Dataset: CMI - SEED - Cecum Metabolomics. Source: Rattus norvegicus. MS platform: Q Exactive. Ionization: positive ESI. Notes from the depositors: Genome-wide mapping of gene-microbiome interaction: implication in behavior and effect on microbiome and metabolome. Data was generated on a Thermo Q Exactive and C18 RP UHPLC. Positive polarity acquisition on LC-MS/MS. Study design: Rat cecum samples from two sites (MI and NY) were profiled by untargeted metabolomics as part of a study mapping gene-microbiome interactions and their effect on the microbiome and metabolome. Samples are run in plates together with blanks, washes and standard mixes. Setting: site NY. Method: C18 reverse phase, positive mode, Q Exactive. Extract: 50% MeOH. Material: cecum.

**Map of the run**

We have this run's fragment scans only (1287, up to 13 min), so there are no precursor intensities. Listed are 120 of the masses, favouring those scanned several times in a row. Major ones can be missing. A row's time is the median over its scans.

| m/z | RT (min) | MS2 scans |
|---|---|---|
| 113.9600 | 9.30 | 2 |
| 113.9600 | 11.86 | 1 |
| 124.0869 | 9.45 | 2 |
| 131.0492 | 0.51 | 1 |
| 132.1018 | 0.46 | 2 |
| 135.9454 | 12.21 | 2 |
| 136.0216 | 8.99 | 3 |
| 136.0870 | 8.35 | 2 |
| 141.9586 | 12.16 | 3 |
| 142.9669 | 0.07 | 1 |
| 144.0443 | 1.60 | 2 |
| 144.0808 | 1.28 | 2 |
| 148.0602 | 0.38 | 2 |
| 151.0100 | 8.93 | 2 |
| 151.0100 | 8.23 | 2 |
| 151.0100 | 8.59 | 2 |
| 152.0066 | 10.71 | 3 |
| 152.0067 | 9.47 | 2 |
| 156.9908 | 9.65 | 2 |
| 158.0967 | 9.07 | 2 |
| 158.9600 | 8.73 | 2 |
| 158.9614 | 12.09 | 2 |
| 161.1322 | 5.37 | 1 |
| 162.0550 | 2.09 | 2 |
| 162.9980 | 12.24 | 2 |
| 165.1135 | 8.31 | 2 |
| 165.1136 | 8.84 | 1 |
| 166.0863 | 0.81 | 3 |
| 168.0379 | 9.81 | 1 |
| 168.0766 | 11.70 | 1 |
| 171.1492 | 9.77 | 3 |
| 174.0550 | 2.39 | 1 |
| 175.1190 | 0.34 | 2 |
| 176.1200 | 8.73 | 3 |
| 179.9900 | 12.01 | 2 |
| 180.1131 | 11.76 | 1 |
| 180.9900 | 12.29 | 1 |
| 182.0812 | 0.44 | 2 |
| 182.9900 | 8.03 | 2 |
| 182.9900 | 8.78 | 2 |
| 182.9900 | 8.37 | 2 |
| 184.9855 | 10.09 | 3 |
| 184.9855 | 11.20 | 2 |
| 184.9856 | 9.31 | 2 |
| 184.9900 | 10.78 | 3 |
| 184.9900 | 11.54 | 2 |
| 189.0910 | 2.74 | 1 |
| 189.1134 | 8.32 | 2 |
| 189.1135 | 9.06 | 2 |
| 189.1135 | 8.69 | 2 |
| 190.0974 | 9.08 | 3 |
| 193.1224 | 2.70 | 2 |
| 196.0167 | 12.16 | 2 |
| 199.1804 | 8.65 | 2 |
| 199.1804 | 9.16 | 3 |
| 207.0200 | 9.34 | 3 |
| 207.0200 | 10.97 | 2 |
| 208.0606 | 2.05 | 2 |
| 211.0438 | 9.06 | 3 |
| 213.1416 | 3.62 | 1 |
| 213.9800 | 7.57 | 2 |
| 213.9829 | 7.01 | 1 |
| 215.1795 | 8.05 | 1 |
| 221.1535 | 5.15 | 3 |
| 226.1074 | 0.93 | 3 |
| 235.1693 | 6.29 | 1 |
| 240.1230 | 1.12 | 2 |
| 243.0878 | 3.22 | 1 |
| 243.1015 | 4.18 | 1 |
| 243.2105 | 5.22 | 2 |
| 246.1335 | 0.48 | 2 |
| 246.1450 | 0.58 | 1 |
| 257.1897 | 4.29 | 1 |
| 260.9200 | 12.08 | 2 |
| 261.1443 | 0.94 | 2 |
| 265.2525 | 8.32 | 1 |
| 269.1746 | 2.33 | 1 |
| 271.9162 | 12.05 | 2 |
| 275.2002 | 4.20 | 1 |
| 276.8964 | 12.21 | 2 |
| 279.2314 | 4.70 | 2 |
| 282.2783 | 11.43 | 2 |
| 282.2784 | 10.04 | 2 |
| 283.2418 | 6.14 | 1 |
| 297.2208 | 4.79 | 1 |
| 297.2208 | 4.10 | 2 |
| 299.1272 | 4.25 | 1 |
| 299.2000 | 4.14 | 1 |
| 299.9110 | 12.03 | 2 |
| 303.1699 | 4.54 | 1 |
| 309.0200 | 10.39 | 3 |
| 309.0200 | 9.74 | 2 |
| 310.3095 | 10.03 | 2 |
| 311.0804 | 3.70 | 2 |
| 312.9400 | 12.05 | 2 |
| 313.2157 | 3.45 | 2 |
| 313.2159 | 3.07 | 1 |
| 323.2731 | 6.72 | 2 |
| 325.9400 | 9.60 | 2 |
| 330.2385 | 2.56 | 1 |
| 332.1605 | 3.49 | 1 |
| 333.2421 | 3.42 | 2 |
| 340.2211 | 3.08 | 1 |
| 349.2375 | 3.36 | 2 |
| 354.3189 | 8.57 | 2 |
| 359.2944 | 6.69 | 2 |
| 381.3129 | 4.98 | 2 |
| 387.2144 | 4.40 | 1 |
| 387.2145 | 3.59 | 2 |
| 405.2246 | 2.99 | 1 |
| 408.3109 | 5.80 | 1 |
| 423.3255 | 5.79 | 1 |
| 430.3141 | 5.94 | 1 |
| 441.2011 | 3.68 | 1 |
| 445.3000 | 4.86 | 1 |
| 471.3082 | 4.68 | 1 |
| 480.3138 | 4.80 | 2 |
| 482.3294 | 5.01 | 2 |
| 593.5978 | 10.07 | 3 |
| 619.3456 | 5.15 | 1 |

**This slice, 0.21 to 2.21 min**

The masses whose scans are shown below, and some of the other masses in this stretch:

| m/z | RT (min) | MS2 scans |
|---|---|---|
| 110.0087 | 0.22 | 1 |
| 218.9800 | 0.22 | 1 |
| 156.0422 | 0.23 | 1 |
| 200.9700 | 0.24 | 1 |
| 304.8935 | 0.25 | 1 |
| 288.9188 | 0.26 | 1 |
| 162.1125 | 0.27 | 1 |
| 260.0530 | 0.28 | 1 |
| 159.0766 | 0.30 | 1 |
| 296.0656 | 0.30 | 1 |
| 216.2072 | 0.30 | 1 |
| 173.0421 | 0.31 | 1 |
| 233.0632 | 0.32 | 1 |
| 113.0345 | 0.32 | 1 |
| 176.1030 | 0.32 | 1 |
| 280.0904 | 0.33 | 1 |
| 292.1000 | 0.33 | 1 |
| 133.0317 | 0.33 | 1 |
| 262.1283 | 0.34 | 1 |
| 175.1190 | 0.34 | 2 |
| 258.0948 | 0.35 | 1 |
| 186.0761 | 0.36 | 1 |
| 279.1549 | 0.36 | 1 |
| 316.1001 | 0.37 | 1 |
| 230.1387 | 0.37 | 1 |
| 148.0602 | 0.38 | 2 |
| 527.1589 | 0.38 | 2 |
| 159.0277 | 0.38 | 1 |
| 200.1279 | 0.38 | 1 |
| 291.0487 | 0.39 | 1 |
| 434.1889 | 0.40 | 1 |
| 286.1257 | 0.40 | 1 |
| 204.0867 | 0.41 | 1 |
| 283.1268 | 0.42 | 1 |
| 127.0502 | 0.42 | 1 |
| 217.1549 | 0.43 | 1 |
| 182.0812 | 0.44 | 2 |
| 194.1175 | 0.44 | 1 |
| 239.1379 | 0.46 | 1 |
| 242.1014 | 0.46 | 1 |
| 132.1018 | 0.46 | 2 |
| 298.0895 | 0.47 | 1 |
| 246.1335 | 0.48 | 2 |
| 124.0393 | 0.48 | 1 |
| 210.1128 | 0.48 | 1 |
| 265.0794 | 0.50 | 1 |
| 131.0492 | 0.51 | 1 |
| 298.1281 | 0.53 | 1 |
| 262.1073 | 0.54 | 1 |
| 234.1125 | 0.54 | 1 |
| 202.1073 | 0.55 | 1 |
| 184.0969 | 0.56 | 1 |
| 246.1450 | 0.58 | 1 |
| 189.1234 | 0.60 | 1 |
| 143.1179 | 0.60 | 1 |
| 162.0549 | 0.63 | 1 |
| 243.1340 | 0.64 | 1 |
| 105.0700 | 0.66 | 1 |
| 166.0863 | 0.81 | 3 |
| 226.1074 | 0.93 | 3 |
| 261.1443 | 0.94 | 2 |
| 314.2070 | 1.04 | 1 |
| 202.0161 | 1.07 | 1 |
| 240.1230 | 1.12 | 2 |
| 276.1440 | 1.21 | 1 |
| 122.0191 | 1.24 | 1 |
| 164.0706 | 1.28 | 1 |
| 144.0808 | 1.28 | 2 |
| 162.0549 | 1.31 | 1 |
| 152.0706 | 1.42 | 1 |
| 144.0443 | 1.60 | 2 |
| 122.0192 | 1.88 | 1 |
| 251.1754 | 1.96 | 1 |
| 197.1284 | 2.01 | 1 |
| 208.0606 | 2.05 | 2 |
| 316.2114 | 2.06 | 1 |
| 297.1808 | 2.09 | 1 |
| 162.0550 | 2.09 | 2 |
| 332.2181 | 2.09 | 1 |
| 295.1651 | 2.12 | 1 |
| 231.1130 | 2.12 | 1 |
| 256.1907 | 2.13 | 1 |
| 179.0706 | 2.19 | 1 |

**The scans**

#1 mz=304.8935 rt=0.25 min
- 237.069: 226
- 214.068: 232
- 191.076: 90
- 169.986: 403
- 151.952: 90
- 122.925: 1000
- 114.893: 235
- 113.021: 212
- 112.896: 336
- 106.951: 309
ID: Likely inorganic or metal-containing ion. Confidence 0.80.

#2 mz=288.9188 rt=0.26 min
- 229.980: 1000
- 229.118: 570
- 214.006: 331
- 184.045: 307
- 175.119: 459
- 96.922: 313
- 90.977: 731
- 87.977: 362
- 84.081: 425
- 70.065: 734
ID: Likely inorganic or metal-containing ion. A better scan would help confirm this. Confidence 0.78.

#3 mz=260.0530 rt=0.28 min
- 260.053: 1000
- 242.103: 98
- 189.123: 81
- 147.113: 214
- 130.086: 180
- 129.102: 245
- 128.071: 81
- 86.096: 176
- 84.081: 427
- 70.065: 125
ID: Tentative composition C11H11NNaO5+. This ion alone may not settle the call.

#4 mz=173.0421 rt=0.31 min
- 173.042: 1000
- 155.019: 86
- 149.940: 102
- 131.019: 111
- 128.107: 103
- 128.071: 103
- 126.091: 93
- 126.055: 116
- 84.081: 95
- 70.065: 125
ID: Formula: undetermined. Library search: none.

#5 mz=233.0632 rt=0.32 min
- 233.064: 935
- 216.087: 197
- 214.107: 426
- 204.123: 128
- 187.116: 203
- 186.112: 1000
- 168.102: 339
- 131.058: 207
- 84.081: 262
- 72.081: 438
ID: Formula: undetermined. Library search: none.

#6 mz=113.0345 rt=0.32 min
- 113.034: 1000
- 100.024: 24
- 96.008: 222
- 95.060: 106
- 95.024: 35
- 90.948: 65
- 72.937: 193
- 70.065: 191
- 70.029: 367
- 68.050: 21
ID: Neutral losses: NH3 to 96.008, HNCO to 70.029. Assigned product ions: 96.008 C4H2NO2+, 95.024 C4H3N2O+, 70.029 C3H4NO+. Likely Uracil, O=c1cc[nH]c(=O)[nH]1 (C4H4N2O2, [M+H]+). Confidence 0.79.
Ranked candidates for C4H4N2O2 [M+H]+:
0.79 Uracil, O=c1cc[nH]c(=O)[nH]1
0.21 something else

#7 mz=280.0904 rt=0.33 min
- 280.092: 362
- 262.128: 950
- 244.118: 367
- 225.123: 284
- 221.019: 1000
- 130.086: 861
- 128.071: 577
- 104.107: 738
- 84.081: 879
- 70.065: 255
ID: Peaks explained: 221.019 C5H11NaO6P+, 130.086 C6H12NO2+, 84.081 C5H10N+. [M+Na]+ of C8H20NO6P; a weak lead is Glycero-3-phosphocholine, C[N+](C)(C)CCOP(=O)([O-])OCC(O)CO or something close to it. Confidence 0.67.
Ranked candidates for C8H20NO6P [M+Na]+:
0.16 Glycero-3-phosphocholine, C[N+](C)(C)CCOP(=O)([O-])OCC(O)CO
0.84 something else

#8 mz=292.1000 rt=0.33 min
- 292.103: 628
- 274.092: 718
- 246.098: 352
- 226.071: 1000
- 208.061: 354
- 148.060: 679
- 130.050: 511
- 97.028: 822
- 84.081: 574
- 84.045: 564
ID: Tentative composition C11H18NO8+. Confidence 0.80.

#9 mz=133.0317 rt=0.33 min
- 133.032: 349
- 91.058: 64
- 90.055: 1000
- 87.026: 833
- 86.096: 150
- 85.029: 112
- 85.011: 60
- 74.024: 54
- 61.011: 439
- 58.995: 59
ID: Neutral losses: CH2O2 to 87.026, CH4S to 85.029. Fragments with one fitting formula: 85.029 C4H5O2+. Formula: undetermined. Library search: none.

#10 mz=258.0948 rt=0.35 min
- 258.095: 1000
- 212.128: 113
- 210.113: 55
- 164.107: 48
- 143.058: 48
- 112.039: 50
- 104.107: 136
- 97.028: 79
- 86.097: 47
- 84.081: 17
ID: Tentative composition C9H17NNaO6+. This ion alone may not settle the call. Confidence 0.78.

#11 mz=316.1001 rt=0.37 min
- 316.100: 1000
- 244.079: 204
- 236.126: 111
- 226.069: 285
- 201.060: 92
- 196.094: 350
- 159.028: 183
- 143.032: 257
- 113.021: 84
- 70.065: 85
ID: Neutral losses: C8H13NO5 to 113.021. Assigned ions: 244.079 C8H15NNaO6+, 226.069 C8H13NNaO5+, 196.094 C8H15NNaO3+, 143.032 C4H8NaO4+. Tentatively N-Acetylmuramic Acid, CC(=O)NC1C(O)OC(CO)C(O)C1OC(C)C(=O)O (C11H19NO8, [M+Na]+). Confidence 0.64.
Ranked candidates for C11H19NO8 [M+Na]+:
0.72 N-Acetylmuramic Acid, CC(=O)NC1C(O)OC(CO)C(O)C1OC(C)C(=O)O
0.28 something else

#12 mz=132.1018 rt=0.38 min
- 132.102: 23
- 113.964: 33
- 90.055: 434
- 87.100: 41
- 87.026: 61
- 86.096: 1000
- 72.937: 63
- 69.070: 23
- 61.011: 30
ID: Neutral losses: C3H6 to 90.055, CH2O2 to 86.096. Fragment formulas: 90.055 C3H8NO2+, 86.096 C5H12N+. [M+H]+ of C6H13NO2; a weak lead is Leucine, CC(C)CC(N)C(=O)O or something close to it. Confidence 0.55. Likely class: Carboxylic acids and derivatives.

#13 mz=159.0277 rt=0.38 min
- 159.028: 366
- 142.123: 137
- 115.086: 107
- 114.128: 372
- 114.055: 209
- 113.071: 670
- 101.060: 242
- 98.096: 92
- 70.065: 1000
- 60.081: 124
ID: Tentative composition C5H4N4NaO+. May be an in-source fragment. Much of the strong signal is not assigned to this ion.

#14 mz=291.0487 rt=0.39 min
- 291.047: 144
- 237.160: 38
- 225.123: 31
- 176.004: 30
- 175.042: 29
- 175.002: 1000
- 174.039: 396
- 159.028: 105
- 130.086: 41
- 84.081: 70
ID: Fragments with one fitting formula: 84.081 C5H10N+. Formula candidates: C8H12N4O6P+ 0.26. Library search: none.

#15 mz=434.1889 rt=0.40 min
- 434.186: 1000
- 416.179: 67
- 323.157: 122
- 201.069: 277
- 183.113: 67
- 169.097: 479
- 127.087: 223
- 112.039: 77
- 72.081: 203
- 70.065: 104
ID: Neutral losses: H2O to 416.179. Formula candidates: C25H28N3O2S+ 0.62; C19H29N3NaO7+ 0.28. Top candidate: [M+H]+ of C25H27N3O2S. If C25H28N3O2S+: peaks explained: 323.157 C20H23N2S+, 169.097 C8H13N2O2+, 127.087 C6H11N2O+, 72.081 C4H10N+. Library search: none.

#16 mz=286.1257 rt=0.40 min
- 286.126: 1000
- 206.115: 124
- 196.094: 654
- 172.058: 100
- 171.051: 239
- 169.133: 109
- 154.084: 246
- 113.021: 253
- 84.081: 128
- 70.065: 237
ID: Neutral losses: C5H8O4 to 154.084. Fragment formulas: 206.115 C10H17NNaO2+, 196.094 C8H15NNaO3+, 154.084 C6H13NNaO2+, 113.021 C3H6NaO3+, 84.081 C5H10N+, 70.065 C4H8N+. Ion C11H21NNaO6+, likely [M+Na]+ of C11H21NO6; structure open. Confidence 0.71.

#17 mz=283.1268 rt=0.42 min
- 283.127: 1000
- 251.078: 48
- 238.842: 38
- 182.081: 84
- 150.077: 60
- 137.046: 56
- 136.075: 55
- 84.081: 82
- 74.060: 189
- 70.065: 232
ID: Tentative composition C11H20N2NaO5+. This ion alone may not settle the call. Confidence 0.84.

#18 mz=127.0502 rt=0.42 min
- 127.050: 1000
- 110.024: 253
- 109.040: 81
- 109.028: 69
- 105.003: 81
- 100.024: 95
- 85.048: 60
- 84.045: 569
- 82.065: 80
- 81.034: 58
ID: Neutral losses: NH3 to 110.024, H2O to 109.040, HNCO to 84.045. Fragment formulas: 110.024 C5H4NO2+, 109.040 C5H5N2O+, 84.045 C4H6NO+. Likely Thymine, Cc1cnc(O)nc1O (C5H6N2O2, [M+H]+). Confidence 0.86.
Ranked candidates for C5H6N2O2 [M+H]+:
0.86 Thymine, Cc1cnc(O)nc1O
0.14 something else

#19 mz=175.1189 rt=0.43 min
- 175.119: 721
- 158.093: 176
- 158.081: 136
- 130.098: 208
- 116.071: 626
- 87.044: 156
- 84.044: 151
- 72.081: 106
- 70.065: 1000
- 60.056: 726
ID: Fragment formulas: 158.093 C6H12N3O2+, 130.098 C5H12N3O+, 116.071 C5H10NO2+, 70.065 C4H8N+. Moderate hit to Arginine, N=C(N)NCCCC(N)C(=O)O; C6H14N4O2 as [M+H]+. The formula is firmer than the structure.

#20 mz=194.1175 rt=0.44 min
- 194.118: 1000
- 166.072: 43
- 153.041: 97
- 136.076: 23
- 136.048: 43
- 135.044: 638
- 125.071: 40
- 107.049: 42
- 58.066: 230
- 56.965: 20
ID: Neutral losses: C3H9N to 135.044. Peaks explained: 135.044 C8H7O2+, 107.049 C7H7O+, 58.066 C3H8N+. Tentatively (4-carboxyphenyl)methyl-trimethylazanium, C[N+](C)(C)Cc1ccc(C(=O)O)cc1 (C11H16NO2, [M]+). Confidence 0.55.
Ranked candidates for C11H16NO2 [M]+:
0.55 (4-carboxyphenyl)methyl-trimethylazanium, C[N+](C)(C)Cc1ccc(C(=O)O)cc1
0.06 (3-carboxyphenyl)methyl-trimethylazanium, C[N+](C)(C)Cc1cccc(C(=O)O)c1
0.39 something else

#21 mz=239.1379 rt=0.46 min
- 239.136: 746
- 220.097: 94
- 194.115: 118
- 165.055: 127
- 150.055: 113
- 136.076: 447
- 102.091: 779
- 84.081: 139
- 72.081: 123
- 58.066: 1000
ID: Fragments with one fitting formula: 136.076 C8H10NO+, 102.091 C5H12NO+, 84.081 C5H10N+, 72.081 C4H10N+, 58.066 C3H8N+. Formula: undetermined. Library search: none.

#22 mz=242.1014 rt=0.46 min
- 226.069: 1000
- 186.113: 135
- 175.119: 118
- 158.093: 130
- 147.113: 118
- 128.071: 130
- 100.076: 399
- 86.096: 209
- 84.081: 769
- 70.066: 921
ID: Tentative composition C11H16NO5+. A better scan would help confirm this. Confidence 0.68.

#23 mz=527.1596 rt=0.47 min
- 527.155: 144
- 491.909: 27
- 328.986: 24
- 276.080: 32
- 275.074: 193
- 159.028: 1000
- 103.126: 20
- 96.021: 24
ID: Ion formula C20H24N8NaO8+; adduct and structure open. Confidence 0.94.

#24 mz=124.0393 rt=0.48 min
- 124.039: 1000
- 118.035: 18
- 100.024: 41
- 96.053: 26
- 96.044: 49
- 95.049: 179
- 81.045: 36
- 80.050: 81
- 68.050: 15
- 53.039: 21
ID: Neutral losses: CO to 96.044, CO2 to 80.050. Fragment formulas: 96.044 C5H6NO+, 80.050 C5H6N+, 68.050 C4H6N+, 53.039 C4H5+. Ion formula C6H6NO2+; adduct and structure open.

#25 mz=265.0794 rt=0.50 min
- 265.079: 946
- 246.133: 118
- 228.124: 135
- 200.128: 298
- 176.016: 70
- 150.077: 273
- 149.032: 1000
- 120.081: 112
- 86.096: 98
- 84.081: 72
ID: Fragments: 149.032 C5H6N2NaO2+, 120.081 C8H10N+, 86.096 C5H12N+. Tentatively Thymidine, Cc1cn(C2CC(O)C(CO)O2)c(=O)[nH]c1=O (C10H14N2O5, [M+Na]+). Confidence 0.67. Likely class: Pyrimidine nucleosides.
Ranked candidates for C10H14N2O5 [M+Na]+:
0.67 Thymidine, Cc1cn(C2CC(O)C(CO)O2)c(=O)[nH]c1=O
0.04 CC=C1C(=O)NC(=O)N1C1CC(O)C(CO)O1
0.04 CC(=O)C1=NC(=O)N(C2CC(O)C(CO)O2)C1
0.25 something else

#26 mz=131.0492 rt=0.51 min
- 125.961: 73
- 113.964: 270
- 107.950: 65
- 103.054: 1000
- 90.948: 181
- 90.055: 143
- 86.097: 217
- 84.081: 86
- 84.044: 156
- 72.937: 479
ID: Neutral losses: CO to 103.054. Fragments with one fitting formula: 103.054 C8H7+, 84.081 C5H10N+. Formula: undetermined. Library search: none.

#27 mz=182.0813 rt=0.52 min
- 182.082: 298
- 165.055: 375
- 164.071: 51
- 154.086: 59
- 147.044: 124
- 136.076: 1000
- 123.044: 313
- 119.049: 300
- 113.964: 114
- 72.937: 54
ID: Fragments: 165.055 C9H9O3+, 147.044 C9H7O2+, 136.076 C8H10NO+, 123.044 C7H7O2+, 119.049 C8H7O+. Tyrosine, C9H11NO3, [M+H]+, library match (level 2). SMILES NC(Cc1ccc(O)cc1)C(=O)O

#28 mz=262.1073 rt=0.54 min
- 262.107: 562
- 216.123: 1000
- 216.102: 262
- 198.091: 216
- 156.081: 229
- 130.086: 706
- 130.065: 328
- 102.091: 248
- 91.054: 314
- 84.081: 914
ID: Neutral losses: CH2O2 to 216.102, CH2O2 + H2O to 198.091, C5H8O4 to 130.065. Fragments: 216.102 C13H14NO2+, 156.081 C11H10N+, 130.086 C6H12NO2+, 130.065 C9H8N+, 91.054 C7H7+, 84.081 C5H10N+. Ion formula C14H16NO4+; adduct and structure open. Confidence 0.99.

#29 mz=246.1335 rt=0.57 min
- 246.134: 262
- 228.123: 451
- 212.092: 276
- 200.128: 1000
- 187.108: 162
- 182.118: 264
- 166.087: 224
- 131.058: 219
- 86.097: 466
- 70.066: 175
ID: Peaks explained: 200.128 C10H18NO3+, 86.097 C5H12N+. Ion formula C11H20NO5+; adduct and structure open. Confidence 0.99.

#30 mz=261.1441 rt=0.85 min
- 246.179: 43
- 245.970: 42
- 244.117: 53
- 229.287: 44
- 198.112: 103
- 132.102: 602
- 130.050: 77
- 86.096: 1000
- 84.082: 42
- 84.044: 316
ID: Putatively gamma-Glutamylleucine (C11H20N2O5, [M+H]+): CC(C)CC(N=C(O)CCC(N)C(=O)O)C(=O)O Isomers are not excluded.

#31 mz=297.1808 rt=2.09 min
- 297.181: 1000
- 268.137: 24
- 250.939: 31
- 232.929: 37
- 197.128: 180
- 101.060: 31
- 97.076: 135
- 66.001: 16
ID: Assigned product ions: 197.128 C10H17N2O2+, 101.060 C5H9O2+, 97.076 C5H9N2+. Tentative composition C15H25N2O4+. Confidence 0.63.

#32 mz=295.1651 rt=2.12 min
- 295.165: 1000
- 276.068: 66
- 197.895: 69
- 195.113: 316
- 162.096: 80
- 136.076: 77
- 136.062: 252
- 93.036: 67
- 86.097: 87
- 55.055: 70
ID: Fragment formulas: 195.113 C10H15N2O2+, 136.076 C8H10NO+, 86.097 C5H12N+, 55.055 C4H7+. Tentative composition C15H23N2O4+. Confidence 0.67.
Ranked candidates for C15H22N2O4 [M+H]+:
0.10 methyl 4-amino-N-(tert-butoxycarbonyl)phenylalaninate, COC(=O)C(Cc1ccc(N)cc1)NC(=O)OC(C)(C)C
0.90 something else

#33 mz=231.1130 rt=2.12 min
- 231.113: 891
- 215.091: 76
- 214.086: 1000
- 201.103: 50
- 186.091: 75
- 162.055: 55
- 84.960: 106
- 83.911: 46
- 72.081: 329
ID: Neutral losses: NH3 to 214.086. Ion C13H15N2O2+, likely [M+H]+ of C13H14N2O2; structure open. A better scan would help confirm this. Confidence 0.86.

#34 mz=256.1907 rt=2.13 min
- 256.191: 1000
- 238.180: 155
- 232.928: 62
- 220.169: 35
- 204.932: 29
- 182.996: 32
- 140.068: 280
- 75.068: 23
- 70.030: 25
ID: Neutral losses: H2O to 238.180, 2 H2O to 220.169. Assigned ions: 238.180 C14H24NO2+, 220.169 C14H22NO+. Tentative composition C14H26NO3+.

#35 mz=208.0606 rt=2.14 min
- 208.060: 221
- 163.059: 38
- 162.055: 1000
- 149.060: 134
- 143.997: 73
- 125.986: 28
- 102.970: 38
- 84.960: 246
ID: Peaks explained: 162.055 C9H8NO2+, 149.060 C9H9O2+. Ion C10H10NO4+, likely [M+H]+ of C10H9NO4; structure open. Confidence 0.91.

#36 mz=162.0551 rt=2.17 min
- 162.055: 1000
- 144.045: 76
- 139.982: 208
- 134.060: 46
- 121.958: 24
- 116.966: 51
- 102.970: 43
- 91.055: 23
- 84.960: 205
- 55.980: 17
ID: Neutral losses: H2O to 144.045, CO to 134.060. Fragments: 144.045 C9H6NO+, 134.060 C8H8NO+, 91.055 C7H7+. Tentative composition C9H8NO2+.

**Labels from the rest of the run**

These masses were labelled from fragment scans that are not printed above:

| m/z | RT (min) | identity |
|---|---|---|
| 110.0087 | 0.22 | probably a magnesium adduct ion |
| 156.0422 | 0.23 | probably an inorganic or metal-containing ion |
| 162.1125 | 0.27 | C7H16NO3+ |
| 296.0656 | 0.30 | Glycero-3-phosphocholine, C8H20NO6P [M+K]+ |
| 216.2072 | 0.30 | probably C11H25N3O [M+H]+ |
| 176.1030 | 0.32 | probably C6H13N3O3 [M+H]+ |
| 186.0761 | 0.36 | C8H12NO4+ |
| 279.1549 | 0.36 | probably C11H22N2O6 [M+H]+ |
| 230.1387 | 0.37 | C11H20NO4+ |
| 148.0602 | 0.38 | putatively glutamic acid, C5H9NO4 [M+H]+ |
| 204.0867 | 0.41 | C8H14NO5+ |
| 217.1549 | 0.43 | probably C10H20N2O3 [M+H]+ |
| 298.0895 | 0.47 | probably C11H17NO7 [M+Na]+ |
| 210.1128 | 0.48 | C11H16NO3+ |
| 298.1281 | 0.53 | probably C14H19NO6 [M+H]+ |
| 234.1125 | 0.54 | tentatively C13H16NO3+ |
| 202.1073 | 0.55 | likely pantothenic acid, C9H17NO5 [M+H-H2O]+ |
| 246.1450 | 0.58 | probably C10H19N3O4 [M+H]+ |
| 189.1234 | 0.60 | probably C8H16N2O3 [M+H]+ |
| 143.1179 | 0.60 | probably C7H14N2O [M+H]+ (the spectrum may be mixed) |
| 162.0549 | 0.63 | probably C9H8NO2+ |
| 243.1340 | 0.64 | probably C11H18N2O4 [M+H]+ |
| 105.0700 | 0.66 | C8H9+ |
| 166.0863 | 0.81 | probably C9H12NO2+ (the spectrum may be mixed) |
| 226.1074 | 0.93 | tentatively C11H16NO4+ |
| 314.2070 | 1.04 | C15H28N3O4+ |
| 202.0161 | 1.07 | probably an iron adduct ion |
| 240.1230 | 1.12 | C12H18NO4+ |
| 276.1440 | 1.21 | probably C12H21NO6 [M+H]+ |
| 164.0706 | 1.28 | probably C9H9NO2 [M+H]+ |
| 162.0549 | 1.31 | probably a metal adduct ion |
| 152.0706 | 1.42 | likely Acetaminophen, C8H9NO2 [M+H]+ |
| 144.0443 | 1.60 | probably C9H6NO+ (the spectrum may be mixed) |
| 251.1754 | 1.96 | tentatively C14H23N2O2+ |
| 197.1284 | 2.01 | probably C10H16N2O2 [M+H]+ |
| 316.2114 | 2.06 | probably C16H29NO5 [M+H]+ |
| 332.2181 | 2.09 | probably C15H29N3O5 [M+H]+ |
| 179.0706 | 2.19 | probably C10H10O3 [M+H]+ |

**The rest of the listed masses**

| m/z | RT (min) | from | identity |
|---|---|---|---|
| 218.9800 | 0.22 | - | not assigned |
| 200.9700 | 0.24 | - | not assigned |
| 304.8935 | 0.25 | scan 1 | probably an inorganic or metal-containing ion |
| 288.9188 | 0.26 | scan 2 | probably an inorganic or metal-containing ion |
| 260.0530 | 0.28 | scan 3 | tentatively C11H11NNaO5+ |
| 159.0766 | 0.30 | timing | probably [M+H-NH3]+ of the molecule that gives 176.1030 (C6H13N3O3) |
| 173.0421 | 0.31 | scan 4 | not assigned |
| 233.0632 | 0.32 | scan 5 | not assigned |
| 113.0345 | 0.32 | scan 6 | likely Uracil, C4H4N2O2 [M+H]+ |
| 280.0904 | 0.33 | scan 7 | tentatively Glycero-3-phosphocholine or an isomer, C8H20NO6P [M+Na]+ |
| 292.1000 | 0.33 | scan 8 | tentatively C11H18NO8+ |
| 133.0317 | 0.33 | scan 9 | not assigned |
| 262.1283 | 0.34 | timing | probably [M+H-NH3]+ of the molecule that gives 279.1549 (C11H22N2O6) |
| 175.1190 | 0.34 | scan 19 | tentatively Arginine or an isomer, C6H14N4O2 [M+H]+ |
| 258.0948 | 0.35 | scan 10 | tentatively C9H17NNaO6+ |
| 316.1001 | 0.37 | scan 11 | tentatively N-Acetylmuramic Acid, C11H19NO8 [M+Na]+ |
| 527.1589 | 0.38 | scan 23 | C20H24N8NaO8+ |
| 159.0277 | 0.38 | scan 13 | tentatively C5H4N4NaO+ (the spectrum may be mixed) |
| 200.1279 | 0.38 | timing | probably [M+H-NH3]+ of the molecule that gives 217.1549 (C10H20N2O3) |
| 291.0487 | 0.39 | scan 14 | not assigned |
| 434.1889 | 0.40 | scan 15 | not assigned |
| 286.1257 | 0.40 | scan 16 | probably C11H21NO6 [M+Na]+ |
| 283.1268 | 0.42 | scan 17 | tentatively C11H20N2NaO5+ |
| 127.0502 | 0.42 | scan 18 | likely Thymine, C5H6N2O2 [M+H]+ |
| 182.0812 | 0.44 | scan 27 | putatively Tyrosine, C9H11NO3 [M+H]+ |
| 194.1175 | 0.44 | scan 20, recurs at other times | tentatively (4-carboxyphenyl)methyl-trimethylazanium, C11H16NO2 [M]+, usually a lab contaminant (perhaps background, or a peak's tail) |
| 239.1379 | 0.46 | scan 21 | not assigned |
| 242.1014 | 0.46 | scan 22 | tentatively C11H16NO5+ |
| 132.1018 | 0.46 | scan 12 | tentatively Leucine or an isomer, C6H13NO2 [M+H]+ |
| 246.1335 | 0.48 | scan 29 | C11H20NO5+ |
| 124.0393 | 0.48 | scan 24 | probably C6H6NO2+ |
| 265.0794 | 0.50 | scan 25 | tentatively Thymidine, C10H14N2O5 [M+Na]+ |
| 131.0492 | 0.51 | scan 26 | not assigned |
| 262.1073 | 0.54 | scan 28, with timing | probably [M+H-2H2O]+ of the molecule that gives 298.1281 (C14H19NO6) |
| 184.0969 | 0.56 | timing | probably [M+H-2H2O]+ of the molecule that gives 202.1073 (likely pantothenic acid) |
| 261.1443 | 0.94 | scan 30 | putatively gamma-Glutamylleucine or an isomer, C11H20N2O5 [M+H]+ |
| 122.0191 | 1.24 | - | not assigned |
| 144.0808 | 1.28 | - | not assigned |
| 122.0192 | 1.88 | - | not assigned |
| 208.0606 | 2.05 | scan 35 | probably C10H9NO4 [M+H]+ |
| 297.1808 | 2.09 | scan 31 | tentatively C15H25N2O4+ |
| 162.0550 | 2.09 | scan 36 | tentatively C9H8NO2+ |
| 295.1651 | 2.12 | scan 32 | tentatively C15H23N2O4+ |
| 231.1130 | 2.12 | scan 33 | probably C13H14N2O2 [M+H]+ |
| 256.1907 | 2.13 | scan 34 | tentatively C14H26NO3+ |

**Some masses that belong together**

- At 0.32 min, 2 masses probably come from one molecule, C6H13N3O3: 176.1030 [M+H]+ and 159.0766 [M+H-NH3]+.
- At 0.36 min, 2 masses probably come from one molecule, C11H22N2O6: 279.1549 [M+H]+ and 262.1283 [M+H-NH3]+.
- At 0.43 min, 2 masses probably come from one molecule, C10H20N2O3: 217.1549 [M+H]+ and 200.1279 [M+H-NH3]+.
- At 0.53 min, 2 masses probably come from one molecule, C14H19NO6: 298.1281 [M+H]+ and 262.1073 [M+H-2H2O]+.
- At 0.55 min, 2 masses probably come from one molecule, likely pantothenic acid (C9H17NO5): 202.1073 [M+H-H2O]+ and 184.0969 [M+H-2H2O]+.